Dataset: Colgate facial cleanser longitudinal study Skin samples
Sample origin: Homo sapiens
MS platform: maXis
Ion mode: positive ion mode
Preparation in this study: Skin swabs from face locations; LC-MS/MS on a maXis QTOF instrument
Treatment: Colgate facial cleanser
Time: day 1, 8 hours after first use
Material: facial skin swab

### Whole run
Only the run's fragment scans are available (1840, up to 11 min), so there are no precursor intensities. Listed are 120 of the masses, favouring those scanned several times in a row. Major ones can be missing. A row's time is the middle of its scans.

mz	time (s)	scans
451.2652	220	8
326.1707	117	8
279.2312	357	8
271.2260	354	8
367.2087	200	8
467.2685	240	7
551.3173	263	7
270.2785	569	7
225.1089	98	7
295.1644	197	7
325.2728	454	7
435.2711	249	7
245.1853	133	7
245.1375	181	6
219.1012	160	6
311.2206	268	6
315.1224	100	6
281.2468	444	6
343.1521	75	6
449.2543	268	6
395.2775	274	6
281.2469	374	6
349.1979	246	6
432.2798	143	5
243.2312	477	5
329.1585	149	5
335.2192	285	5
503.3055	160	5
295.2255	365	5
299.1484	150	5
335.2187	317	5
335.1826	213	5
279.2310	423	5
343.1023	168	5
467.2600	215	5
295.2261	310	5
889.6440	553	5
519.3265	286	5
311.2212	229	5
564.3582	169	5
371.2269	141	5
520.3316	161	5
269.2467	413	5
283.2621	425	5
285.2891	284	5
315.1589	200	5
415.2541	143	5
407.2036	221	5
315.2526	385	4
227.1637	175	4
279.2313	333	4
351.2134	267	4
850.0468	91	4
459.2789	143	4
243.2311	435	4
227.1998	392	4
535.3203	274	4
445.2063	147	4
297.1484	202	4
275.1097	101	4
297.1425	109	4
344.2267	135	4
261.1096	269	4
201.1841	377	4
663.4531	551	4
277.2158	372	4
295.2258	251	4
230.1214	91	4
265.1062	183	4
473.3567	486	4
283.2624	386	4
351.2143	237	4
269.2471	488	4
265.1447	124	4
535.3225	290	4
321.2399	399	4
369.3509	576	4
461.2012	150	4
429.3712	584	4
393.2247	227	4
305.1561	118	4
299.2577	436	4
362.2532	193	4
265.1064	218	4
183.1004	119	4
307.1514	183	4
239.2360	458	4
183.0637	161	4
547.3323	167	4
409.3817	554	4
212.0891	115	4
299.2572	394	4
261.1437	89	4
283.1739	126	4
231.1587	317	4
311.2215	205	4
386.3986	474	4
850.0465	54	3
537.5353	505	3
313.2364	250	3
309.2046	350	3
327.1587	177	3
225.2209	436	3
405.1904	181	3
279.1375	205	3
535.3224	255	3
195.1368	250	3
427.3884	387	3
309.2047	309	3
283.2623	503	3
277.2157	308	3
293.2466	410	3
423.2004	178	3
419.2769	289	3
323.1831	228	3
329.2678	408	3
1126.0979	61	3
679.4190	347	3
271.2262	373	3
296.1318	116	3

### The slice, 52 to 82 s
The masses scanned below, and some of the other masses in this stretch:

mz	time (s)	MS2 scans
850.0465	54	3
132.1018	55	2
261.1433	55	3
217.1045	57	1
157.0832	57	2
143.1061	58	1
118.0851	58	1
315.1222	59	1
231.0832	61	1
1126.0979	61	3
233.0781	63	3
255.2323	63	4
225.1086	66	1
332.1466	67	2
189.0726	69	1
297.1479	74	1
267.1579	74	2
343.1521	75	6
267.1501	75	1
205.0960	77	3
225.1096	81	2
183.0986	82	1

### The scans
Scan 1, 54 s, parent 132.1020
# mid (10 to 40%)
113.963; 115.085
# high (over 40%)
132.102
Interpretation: Ion formula probably C6H14NO2+. This scan alone may not settle the call.

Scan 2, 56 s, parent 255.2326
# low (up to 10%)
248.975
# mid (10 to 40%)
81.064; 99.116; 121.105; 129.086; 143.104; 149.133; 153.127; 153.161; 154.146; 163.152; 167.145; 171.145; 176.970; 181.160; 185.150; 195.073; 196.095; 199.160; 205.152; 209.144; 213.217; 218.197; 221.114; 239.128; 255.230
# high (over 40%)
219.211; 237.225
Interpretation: Mass differences fit 2 H2O to 219.211. Likely formula C16H30O2 ([M+H]+, ion C16H31O2+). Much of the strong signal is not assigned to this ion.

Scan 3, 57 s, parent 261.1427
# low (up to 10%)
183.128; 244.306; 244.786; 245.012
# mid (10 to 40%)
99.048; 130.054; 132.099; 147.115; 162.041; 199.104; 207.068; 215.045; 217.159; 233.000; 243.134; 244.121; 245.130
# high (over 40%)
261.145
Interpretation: Mass differences fit C5H7NO3 to 132.099. Composition C11H21N2O5+; not identified further. This scan alone may not settle the call. Much of the strong signal is not assigned to this ion.

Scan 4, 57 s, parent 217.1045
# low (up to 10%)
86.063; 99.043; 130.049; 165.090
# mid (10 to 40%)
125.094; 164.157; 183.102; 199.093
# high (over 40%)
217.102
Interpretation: Mass differences fit H2O to 199.093. Ion formula probably C6H13N6O3+. This scan alone may not settle the call.

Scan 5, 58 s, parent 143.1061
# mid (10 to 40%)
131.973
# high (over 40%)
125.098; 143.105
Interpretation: Ion formula probably C8H15O2+. This scan alone may not settle the call.

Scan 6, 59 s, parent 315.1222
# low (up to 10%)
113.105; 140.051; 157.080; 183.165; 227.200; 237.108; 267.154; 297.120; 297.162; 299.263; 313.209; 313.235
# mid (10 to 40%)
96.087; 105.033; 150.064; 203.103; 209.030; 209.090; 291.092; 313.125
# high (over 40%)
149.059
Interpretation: Tentatively Diethylene glycol dibenzoate, O=C(OCCOCCOC(=O)c1ccccc1)c1ccccc1 (C18H18O5, [M+H]+).
Chance of each structure for C18H18O5 [M+H]+:
  Diethylene glycol dibenzoate, O=C(OCCOCCOC(=O)c1ccccc1)c1ccccc1 56%
  something else 44%

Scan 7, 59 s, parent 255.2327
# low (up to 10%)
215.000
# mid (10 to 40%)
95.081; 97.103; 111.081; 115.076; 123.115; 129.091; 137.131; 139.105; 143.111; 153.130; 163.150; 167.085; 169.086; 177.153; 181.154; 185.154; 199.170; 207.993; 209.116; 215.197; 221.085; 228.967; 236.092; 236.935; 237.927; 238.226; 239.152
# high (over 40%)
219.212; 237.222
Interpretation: Mass differences fit H2O to 237.222, 2 H2O to 219.212, C4H8 to 199.170. Likely formula C16H30O2 ([M+H]+, ion C16H31O2+). Much of the strong signal is not assigned to this ion.

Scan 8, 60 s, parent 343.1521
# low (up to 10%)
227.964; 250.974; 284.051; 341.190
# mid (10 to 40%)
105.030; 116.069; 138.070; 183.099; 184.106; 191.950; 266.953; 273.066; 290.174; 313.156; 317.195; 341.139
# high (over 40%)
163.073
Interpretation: Ion formula probably C20H23O5+. Much of the strong signal is not assigned to this ion.

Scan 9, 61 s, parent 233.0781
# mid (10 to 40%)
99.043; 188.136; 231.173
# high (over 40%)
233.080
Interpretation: Ion formula probably C11H14NaO4+.

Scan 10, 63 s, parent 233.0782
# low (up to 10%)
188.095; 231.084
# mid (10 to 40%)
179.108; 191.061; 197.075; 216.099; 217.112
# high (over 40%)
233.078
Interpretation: Ion formula probably C11H14NaO4+. This scan alone may not settle the call.

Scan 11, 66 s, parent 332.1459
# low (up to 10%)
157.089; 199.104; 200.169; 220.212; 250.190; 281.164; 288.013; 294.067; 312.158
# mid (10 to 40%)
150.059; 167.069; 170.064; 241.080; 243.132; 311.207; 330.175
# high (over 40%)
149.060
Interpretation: Composition C18H22NO5+; not identified further. This scan alone may not settle the call.

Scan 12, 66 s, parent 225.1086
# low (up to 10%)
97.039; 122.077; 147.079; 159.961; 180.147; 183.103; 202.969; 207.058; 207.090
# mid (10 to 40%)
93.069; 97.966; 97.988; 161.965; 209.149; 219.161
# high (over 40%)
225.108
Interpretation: Ion formula probably C10H18NaO4+. This scan alone may not settle the call.

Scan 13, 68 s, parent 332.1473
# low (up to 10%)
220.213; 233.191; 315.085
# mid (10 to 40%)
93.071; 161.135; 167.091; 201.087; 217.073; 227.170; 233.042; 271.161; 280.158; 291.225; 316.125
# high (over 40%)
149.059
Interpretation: Ion formula probably C18H22NO5+. This scan alone may not settle the call.

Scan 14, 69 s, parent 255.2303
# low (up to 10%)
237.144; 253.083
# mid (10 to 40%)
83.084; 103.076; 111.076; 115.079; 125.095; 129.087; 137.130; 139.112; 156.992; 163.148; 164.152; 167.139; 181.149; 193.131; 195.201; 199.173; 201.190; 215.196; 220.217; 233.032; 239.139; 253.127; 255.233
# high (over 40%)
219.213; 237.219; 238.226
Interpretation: Mass differences fit H2O to 237.219. Likely formula C16H30O2 ([M+H]+, ion C16H31O2+). Much of the strong signal is not assigned to this ion.

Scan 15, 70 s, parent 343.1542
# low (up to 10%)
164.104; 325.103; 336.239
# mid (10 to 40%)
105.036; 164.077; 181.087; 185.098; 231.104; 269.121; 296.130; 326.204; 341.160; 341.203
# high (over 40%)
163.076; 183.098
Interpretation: Ion formula probably C20H23O5+. Much of the strong signal is not assigned to this ion.

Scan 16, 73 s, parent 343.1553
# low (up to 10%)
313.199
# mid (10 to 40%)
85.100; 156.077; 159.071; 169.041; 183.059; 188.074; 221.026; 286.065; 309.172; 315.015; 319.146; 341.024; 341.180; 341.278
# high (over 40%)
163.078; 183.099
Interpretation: Composition C20H23O5+; not identified further. This scan alone may not settle the call. Much of the strong signal is not assigned to this ion.

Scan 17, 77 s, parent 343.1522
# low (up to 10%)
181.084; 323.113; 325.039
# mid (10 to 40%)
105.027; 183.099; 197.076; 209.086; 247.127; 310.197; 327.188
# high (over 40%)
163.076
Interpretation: Tentatively Di(propylene glycol) dibenzoate, CC(COCC(C)OC(=O)c1ccccc1)OC(=O)c1ccccc1 (C20H22O5, [M+H]+). This scan alone may not settle the call.
Chance of each structure for C20H22O5 [M+H]+:
  Di(propylene glycol) dibenzoate, CC(COCC(C)OC(=O)c1ccccc1)OC(=O)c1ccccc1 53%
  2-(2-benzoyloxypropoxy)propyl benzoate, CC(COC(=O)c1ccccc1)OCC(C)OC(=O)c1ccccc1 3%
  something else 44%

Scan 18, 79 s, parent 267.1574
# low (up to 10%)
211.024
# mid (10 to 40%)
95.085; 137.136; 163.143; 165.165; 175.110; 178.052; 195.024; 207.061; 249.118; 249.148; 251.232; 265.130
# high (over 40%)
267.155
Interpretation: Mass differences fit H2O to 249.148. Small ions: 163.143 C7H19N2O2+, 95.085 C7H11+. No formula scored well. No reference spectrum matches.

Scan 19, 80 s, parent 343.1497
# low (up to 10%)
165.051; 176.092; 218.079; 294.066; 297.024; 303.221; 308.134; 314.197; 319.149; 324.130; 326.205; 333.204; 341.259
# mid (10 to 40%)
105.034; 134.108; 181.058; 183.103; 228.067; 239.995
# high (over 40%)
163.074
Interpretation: Formula candidates: C15H23N2O7+, score 0.10. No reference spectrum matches.

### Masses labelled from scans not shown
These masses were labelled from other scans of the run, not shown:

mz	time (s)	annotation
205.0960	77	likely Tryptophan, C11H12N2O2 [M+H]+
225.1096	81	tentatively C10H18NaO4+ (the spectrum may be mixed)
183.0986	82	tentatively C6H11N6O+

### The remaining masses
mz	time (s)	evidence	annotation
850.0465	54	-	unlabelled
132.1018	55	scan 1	tentatively C6H14NO2+
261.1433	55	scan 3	probably C11H21N2O5+ (the spectrum may be mixed)
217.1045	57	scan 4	tentatively C6H13N6O3+
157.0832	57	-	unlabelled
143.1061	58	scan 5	tentatively C8H15O2+
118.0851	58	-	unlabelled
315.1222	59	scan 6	tentatively Diethylene glycol dibenzoate, C18H18O5 [M+H]+, usually a lab contaminant
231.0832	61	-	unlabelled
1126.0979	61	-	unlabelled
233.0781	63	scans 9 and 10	tentatively C11H14NaO4+
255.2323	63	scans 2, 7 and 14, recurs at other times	probably C16H30O2 [M+H]+ (the spectrum may be mixed) (perhaps background, or a peak's tail)
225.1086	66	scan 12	tentatively C10H18NaO4+
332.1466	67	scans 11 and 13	probably C18H22NO5+
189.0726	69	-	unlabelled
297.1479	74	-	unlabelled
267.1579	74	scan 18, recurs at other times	unlabelled (perhaps background, or a peak's tail)
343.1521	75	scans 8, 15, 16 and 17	tentatively Di(propylene glycol) dibenzoate, C20H22O5 [M+H]+, usually a lab contaminant
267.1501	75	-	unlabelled